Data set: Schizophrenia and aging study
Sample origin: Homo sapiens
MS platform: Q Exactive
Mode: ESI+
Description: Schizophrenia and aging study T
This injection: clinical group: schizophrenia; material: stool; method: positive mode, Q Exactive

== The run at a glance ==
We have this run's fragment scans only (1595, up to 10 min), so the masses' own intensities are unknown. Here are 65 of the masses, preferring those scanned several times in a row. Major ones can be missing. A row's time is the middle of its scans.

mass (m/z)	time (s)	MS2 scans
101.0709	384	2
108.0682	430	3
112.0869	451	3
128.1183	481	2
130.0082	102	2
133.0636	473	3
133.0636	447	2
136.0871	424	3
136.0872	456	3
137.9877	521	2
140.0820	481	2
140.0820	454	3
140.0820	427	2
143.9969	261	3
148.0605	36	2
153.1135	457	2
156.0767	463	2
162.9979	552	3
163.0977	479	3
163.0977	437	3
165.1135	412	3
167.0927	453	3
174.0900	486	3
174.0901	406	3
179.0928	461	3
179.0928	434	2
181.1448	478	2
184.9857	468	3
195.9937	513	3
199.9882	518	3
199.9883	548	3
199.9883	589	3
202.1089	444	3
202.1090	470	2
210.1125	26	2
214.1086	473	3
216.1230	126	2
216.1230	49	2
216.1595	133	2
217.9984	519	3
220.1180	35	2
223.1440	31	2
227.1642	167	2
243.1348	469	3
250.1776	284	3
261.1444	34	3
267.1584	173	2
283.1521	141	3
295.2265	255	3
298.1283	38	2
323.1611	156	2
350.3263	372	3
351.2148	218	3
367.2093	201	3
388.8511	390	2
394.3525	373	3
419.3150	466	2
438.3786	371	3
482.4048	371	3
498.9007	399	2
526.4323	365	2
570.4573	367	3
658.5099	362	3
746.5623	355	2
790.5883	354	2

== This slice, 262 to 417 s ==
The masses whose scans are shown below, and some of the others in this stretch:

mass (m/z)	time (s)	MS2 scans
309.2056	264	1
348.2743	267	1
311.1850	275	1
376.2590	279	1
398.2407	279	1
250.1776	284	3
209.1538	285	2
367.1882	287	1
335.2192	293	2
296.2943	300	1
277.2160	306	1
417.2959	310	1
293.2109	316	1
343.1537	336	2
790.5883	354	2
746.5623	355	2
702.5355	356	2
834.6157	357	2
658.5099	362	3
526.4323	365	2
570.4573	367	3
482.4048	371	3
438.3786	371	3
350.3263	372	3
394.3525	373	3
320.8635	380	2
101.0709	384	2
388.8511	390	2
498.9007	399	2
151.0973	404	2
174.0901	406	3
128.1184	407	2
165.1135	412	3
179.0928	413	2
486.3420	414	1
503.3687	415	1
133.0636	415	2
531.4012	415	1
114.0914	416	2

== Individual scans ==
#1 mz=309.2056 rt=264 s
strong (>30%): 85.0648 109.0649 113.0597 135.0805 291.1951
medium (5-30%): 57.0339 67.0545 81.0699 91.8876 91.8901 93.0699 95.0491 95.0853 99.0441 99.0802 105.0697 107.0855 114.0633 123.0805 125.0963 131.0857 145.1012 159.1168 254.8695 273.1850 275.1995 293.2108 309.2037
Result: The ion is C18H29O4+. Confidence 0.97.
Peak assignments:
309.2037 C18H29O4+ precursor
291.1951 C18H27O3+ (H2O lost)
273.1850 C18H25O2+ (2 H2O lost)
159.1168 C12H15+ (C6H14O4 lost)
145.1012 C11H13+ (C7H16O4 lost)
135.0805 C9H11O+ (C9H18O3 lost)
131.0857 C10H11+ (C8H18O4 lost)
125.0963 C8H13O+ (C10H16O3 lost)
123.0805 C8H11O+ (C10H18O3 lost)
113.0597 C6H9O2+ (C12H20O2 lost)
109.0649 C7H9O+
107.0855 C8H11+
105.0697 C8H9+
99.0802 C6H11O+
99.0441 C5H7O2+
95.0853 C7H11+
95.0491 C6H7O+
93.0699 C7H9+
85.0648 C5H9O+
81.0699 C6H9+
67.0545 C5H7+
57.0339 C3H5O+

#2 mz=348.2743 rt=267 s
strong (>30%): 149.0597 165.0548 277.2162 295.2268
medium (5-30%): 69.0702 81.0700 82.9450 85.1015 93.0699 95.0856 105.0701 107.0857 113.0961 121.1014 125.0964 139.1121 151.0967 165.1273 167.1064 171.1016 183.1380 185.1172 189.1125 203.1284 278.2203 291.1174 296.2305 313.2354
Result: C18H38NO5+; most likely C18H34O5 as [M+NH4]+. No structure assigned. Confidence 0.96.
Peak assignments:
295.2268 C18H31O3+ (2 H2O + NH3 lost)
277.2162 C18H29O2+
203.1284 C10H19O4+ (C8H19NO lost)
189.1125 C9H17O4+ (C9H21NO lost)
185.1172 C10H17O3+
183.1380 C11H19O2+
171.1016 C9H15O3+
167.1064 C10H15O2+
165.1273 C11H17O+
151.0967 C6H15O4+ (C12H23NO lost)
149.0597 C9H9O2+
139.1121 C9H15O+
125.0964 C8H13O+
121.1014 C9H13+
113.0961 C7H13O+
107.0857 C8H11+
105.0701 C8H9+
95.0856 C7H11+
93.0699 C7H9+
85.1015 C6H13+
81.0700 C6H9+
69.0702 C5H9+

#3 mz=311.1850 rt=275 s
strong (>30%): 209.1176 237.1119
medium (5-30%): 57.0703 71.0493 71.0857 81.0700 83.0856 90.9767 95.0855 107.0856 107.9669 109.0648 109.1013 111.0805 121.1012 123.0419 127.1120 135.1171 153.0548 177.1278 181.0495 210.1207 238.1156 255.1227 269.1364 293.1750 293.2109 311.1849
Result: Best ion formula, uncertain: C17H27O5+. Confidence 0.89.
Peak assignments:
311.1849 C17H27O5+ precursor
293.1750 C17H25O4+ (H2O lost)
255.1227 C13H19O5+ (C4H8 lost)
237.1119 C13H17O4+ (C4H10O lost)
209.1176 C12H17O3+ (C5H10O2 lost)
181.0495 C9H9O4+ (C8H18O lost)
177.1278 C12H17O+ (C5H10O4 lost)
153.0548 C8H9O3+ (C9H18O2 lost)
135.1171 C10H15+ (C7H12O5 lost)
127.1120 C8H15O+ (C9H12O4 lost)
121.1012 C9H13+ (C8H14O5 lost)
111.0805 C7H11O+
109.1013 C8H13+
109.0648 C7H9O+
107.0856 C8H11+
95.0855 C7H11+
83.0856 C6H11+
81.0700 C6H9+
71.0857 C5H11+
71.0493 C4H7O+
57.0703 C4H9+

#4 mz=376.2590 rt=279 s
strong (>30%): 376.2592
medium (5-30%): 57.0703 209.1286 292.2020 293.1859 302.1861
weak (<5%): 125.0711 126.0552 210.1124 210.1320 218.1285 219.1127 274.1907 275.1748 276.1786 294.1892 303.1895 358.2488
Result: The ion is C21H34N3O3+. Confidence 0.93.
Peak assignments:
376.2592 C21H34N3O3+ precursor
358.2488 C21H32N3O2+ (H2O lost)
302.1861 C17H24N3O2+ (C4H10O lost)
293.1859 C16H25N2O3+ (C5H9N lost)
292.2020 C16H26N3O2+ (C5H8O lost)
275.1748 C16H23N2O2+ (C5H11NO lost)
219.1127 C12H15N2O2+ (C9H19NO lost)
218.1285 C12H16N3O+ (C9H18O2 lost)
210.1124 C11H16NO3+ (C10H18N2 lost)
209.1286 C11H17N2O2+ (C10H17NO lost)
126.0552 C6H8NO2+
125.0711 C6H9N2O+
57.0703 C4H9+

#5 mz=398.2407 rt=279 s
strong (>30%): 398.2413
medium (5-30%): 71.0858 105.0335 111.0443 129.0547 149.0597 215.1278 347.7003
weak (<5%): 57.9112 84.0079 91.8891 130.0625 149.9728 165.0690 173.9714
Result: [M+Na]+ of C21H33N3O3; best candidate, uncertain: CC(C)(C)C(=O)Nc1cc(NC(=O)C(C)(C)C)cc(NC(=O)C(C)(C)C)c1. This ion alone may not settle the call. Confidence 0.53.
Peak assignments:
398.2413 C21H33N3NaO3+ precursor
215.1278 C12H18NNaO+•
165.0690 C13H9+
149.0597 C9H9O2+
130.0625 C7H9NNa+
129.0547 C6H9O3+
111.0443 C6H7O2+
105.0335 C7H5O+
84.0079 C3H2NO2+
71.0858 C5H11+

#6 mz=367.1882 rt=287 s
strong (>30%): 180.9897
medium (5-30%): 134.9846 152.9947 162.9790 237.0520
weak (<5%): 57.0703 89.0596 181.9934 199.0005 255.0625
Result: C16H32O7P+; most likely C16H31O7P as [M+H]+. No structure assigned. Confidence 0.94.
Peak assignments:
255.0625 C8H16O7P+ (C8H16 lost)
237.0520 C8H14O6P+ (C8H18O lost)
180.9897 C4H6O6P+ (C12H26O lost)
162.9790 C4H4O5P+
152.9947 C3H6O5P+
134.9846 C3H4O4P+
Chance of each structure for C16H31O7P [M+H]+:
CCCCOC(=O)CC(C(=O)O)P(=O)(OCCCC)OCCCC (in silico) 0.07
CCCCOC(=O)CC(C(=O)OCCCC)P(=O)(OCC)OCC (in silico) 0.05
something else 0.88

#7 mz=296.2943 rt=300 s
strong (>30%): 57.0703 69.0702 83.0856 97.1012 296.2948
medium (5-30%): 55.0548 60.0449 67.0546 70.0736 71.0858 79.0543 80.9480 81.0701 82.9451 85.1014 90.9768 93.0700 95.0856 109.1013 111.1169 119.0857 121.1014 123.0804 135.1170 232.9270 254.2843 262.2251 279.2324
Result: The ion is C19H38NO+. Confidence 0.98.
Peak assignments:
296.2948 C19H38NO+ precursor
254.2843 C17H36N+ (C2H2O lost)
135.1170 C10H15+
123.0804 C8H11O+
121.1014 C9H13+
119.0857 C9H11+
111.1169 C8H15+ (C11H23NO lost)
109.1013 C8H13+ (C11H25NO lost)
97.1012 C7H13+ (C12H25NO lost)
95.0856 C7H11+
93.0700 C7H9+
85.1014 C6H13+
83.0856 C6H11+
81.0701 C6H9+
79.0543 C6H7+
71.0858 C5H11+
69.0702 C5H9+
67.0546 C5H7+
60.0449 C2H6NO+
57.0703 C4H9+
55.0548 C4H7+

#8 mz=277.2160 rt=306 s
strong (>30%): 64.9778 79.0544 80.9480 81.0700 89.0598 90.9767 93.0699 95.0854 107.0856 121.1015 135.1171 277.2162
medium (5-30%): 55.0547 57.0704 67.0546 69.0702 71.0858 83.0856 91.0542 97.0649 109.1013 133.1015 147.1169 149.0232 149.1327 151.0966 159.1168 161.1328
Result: The ion is C18H29O2+. Confidence 1.00.
Peak assignments:
277.2162 C18H29O2+ precursor
161.1328 C12H17+ (C6H12O2 lost)
159.1168 C12H15+ (C6H14O2 lost)
149.1327 C11H17+ (C7H12O2 lost)
147.1169 C11H15+ (C7H14O2 lost)
135.1171 C10H15+ (C8H14O2 lost)
133.1015 C10H13+ (C8H16O2 lost)
121.1015 C9H13+ (C9H16O2 lost)
109.1013 C8H13+ (C10H16O2 lost)
107.0856 C8H11+ (C10H18O2 lost)
97.0649 C6H9O+ (C12H20O lost)
95.0854 C7H11+ (C11H18O2 lost)
93.0699 C7H9+ (C11H20O2 lost)
91.0542 C7H7+ (C11H22O2 lost)
83.0856 C6H11+ (C12H18O2 lost)
81.0700 C6H9+ (C12H20O2 lost)
79.0544 C6H7+ (C12H22O2 lost)
71.0858 C5H11+
69.0702 C5H9+
67.0546 C5H7+
57.0704 C4H9+
55.0547 C4H7+

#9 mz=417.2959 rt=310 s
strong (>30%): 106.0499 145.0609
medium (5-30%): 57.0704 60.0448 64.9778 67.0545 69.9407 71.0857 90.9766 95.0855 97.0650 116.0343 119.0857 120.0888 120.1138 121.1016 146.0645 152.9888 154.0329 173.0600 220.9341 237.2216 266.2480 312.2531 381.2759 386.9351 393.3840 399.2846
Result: C21H41N2O6+; most likely C21H40N2O6 as [M+H]+. No structure assigned. Confidence 0.94. Likely class: Carboxylic acids and derivatives.
Peak assignments:
399.2846 C21H39N2O5+ (H2O lost)
381.2759 C21H37N2O4+ (2 H2O lost)
312.2531 C18H34NO3+ (C3H7NO3 lost)
266.2480 C17H32NO+ (C4H9NO5 lost)
237.2216 C16H29O+ (C5H12N2O5 lost)
173.0600 C11H9O2+
145.0609 C5H9N2O3+
121.1016 C9H13+
119.0857 C9H11+
116.0343 C4H6NO3+
106.0499 C3H8NO3+
97.0650 C6H9O+
95.0855 C7H11+
71.0857 C5H11+
67.0545 C5H7+
60.0448 C2H6NO+
57.0704 C4H9+
Chance of each structure for C21H40N2O6 [M+H]+:
CCCCCCCCCCCCCC(O)CC(=O)NCC(=O)NC(CO)C(=O)O (in silico) 0.13
CC(C)CCCCCCCCCCC(O)CC(=O)NCC(=O)NC(CO)C(=O)O (in silico) 0.05
something else 0.82

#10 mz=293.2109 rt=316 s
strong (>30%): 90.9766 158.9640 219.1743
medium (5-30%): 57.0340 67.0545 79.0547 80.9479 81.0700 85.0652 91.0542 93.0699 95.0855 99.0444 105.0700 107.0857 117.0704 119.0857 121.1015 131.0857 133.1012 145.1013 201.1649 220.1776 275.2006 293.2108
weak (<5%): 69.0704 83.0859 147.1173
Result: The ion is C18H29O3+. Confidence 0.99.
Peak assignments:
293.2108 C18H29O3+ precursor
275.2006 C18H27O2+ (H2O lost)
219.1743 C15H23O+ (C3H6O2 lost)
201.1649 C15H21+ (C3H8O3 lost)
147.1173 C11H15+ (C7H14O3 lost)
145.1013 C11H13+ (C7H16O3 lost)
133.1012 C10H13+ (C8H16O3 lost)
131.0857 C10H11+ (C8H18O3 lost)
121.1015 C9H13+ (C9H16O3 lost)
119.0857 C9H11+ (C9H18O3 lost)
117.0704 C9H9+ (C9H20O3 lost)
107.0857 C8H11+ (C10H18O3 lost)
105.0700 C8H9+ (C10H20O3 lost)
99.0444 C5H7O2+ (C13H22O lost)
95.0855 C7H11+ (C11H18O3 lost)
93.0699 C7H9+
91.0542 C7H7+
85.0652 C5H9O+
83.0859 C6H11+
81.0700 C6H9+
79.0547 C6H7+
69.0704 C5H9+
67.0545 C5H7+
57.0340 C3H5O+

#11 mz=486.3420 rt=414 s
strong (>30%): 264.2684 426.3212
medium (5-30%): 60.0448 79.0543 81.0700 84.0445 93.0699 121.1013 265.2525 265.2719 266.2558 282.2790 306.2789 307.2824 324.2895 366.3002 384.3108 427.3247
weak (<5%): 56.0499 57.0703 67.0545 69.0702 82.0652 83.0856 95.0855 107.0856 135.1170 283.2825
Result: [M+H]+ of C26H47NO7; a weak lead is [(2S,3S,4R)-2-acetamido-3,4-diacetyloxyoctadecyl] acetate, CCCCCCCCCCCCCCC(OC(C)=O)C(OC(C)=O)C(COC(C)=O)NC(C)=O or something close to it. Confidence 0.51.
Peak assignments:
426.3212 C24H44NO5+ (C2H4O2 lost)
384.3108 C22H42NO4+ (C4H6O3 lost)
366.3002 C22H40NO3+ (C4H8O4 lost)
324.2895 C20H38NO2+ (C6H10O5 lost)
306.2789 C20H36NO+ (C6H12O6 lost)
282.2790 C18H36NO+
265.2525 C18H33O+
264.2684 C18H34N+
135.1170 C10H15+
121.1013 C9H13+
95.0855 C7H11+
93.0699 C7H9+
84.0445 C4H6NO+
82.0652 C5H8N+
81.0700 C6H9+
79.0543 C6H7+
67.0545 C5H7+
60.0448 C2H6NO+
56.0499 C3H6N+
Chance of each structure for C26H47NO7 [M+H]+:
[(2S,3S,4R)-2-acetamido-3,4-diacetyloxyoctadecyl] acetate, CCCCCCCCCCCCCCC(OC(C)=O)C(OC(C)=O)C(COC(C)=O)NC(C)=O 0.32
CC(=O)NC(COC(C)=O)C(OC(C)=O)C(CCCCCCCCCCCC(C)C)OC(C)=O (in silico) 0.06
something else 0.62

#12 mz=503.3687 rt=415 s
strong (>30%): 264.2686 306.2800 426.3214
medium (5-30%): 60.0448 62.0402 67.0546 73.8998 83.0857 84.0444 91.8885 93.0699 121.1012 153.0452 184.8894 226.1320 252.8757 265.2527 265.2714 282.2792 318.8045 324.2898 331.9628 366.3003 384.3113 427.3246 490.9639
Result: Comes out with scan 11, and together they fit one molecule, C26H47NO7, as [M+H]+ there and [M+NH4]+ here. That would make the ion C26H51N2O7+.
Peak assignments:
426.3214 C24H44NO5+ (C2H7NO2 lost)
384.3113 C22H42NO4+ (C4H9NO3 lost)
366.3003 C22H40NO3+ (C4H11NO4 lost)
324.2898 C20H38NO2+ (C6H13NO5 lost)
306.2800 C20H36NO+ (C6H15NO6 lost)
282.2792 C18H36NO+
265.2527 C18H33O+
264.2686 C18H34N+
121.1012 C9H13+
93.0699 C7H9+
84.0444 C4H6NO+
83.0857 C6H11+
67.0546 C5H7+
60.0448 C2H6NO+
Chance of each structure for C26H47NO7 [M+NH4]+:
[(2S,3S,4R)-2-acetamido-3,4-diacetyloxyoctadecyl] acetate, CCCCCCCCCCCCCCC(OC(C)=O)C(OC(C)=O)C(COC(C)=O)NC(C)=O 0.48
something else 0.52

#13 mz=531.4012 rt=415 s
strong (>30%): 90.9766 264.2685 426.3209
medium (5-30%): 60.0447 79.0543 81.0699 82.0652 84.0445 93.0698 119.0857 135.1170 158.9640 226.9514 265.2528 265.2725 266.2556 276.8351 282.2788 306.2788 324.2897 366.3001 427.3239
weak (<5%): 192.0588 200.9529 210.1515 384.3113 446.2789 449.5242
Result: Small ions: 135.1170 C10H15+, 119.0857 C9H11+, 93.0698 C7H9+, 84.0445 C4H6NO+, 82.0652 C5H8N+, 81.0699 C6H9+, 79.0543 C6H7+, 60.0447 C2H6NO+. Possible markers: 84.0445 (glutamate or glutamine fragment). No formula scored well. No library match.

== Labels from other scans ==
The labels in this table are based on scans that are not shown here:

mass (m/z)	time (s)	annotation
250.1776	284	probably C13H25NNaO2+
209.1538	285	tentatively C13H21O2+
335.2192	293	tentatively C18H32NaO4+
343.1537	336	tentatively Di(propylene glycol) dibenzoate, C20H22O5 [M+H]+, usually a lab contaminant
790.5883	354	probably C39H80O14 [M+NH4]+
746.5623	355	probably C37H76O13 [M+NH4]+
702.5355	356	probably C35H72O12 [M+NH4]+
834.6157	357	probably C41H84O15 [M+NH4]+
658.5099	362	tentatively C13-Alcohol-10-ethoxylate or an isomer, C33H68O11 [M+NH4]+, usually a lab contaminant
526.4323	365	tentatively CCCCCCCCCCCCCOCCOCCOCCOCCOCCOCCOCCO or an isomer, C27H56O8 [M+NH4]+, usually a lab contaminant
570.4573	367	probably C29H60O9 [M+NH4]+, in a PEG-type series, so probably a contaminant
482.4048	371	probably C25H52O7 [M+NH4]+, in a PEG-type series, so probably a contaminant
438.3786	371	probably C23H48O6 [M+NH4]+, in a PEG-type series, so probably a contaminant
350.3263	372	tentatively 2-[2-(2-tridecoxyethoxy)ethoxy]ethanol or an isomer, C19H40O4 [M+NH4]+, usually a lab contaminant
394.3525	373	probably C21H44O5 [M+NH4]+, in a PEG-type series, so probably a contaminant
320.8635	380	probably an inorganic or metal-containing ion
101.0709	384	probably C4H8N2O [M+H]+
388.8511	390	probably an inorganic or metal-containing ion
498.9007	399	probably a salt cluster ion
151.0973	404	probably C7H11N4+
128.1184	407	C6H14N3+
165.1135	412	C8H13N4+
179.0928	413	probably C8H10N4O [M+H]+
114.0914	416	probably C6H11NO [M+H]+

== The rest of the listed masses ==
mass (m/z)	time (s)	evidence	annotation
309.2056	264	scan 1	C18H29O4+
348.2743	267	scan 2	probably C18H34O5 [M+NH4]+
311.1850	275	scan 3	tentatively C17H27O5+
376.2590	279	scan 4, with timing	probably [M+H]+ of the molecule that gives 398.2407 (C21H33N3O3), usually a lab contaminant
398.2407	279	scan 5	tentatively CC(C)(C)C(=O)Nc1cc(NC(=O)C(C)(C)C)cc(NC(=O)C(C)(C)C)c1, C21H33N3O3 [M+Na]+, usually a lab contaminant
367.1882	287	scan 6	probably C16H31O7P [M+H]+
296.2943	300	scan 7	C19H38NO+
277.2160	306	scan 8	C18H29O2+
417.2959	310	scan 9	probably C21H40N2O6 [M+H]+
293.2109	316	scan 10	C18H29O3+
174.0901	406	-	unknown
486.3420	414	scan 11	tentatively [(2S,3S,4R)-2-acetamido-3,4-diacetyloxyoctadecyl] acetate or an isomer, C26H47NO7 [M+H]+
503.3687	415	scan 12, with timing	probably [M+NH4]+ of the molecule that gives 486.3420 (C26H47NO7)
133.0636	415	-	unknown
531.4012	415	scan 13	unknown

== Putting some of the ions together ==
- At 279 s, 2 masses probably come from one molecule, tentatively CC(C)(C)C(=O)Nc1cc(NC(=O)C(C)(C)C)cc(NC(=O)C(C)(C)C)c1 (C21H33N3O3), usually a lab contaminant: 398.2407 [M+Na]+ and 376.2590 [M+H]+.
- At 414 s, 2 masses probably come from one molecule, tentatively [(2S,3S,4R)-2-acetamido-3,4-diacetyloxyoctadecyl] acetate or an isomer (C26H47NO7): 486.3420 [M+H]+ and 503.3687 [M+NH4]+.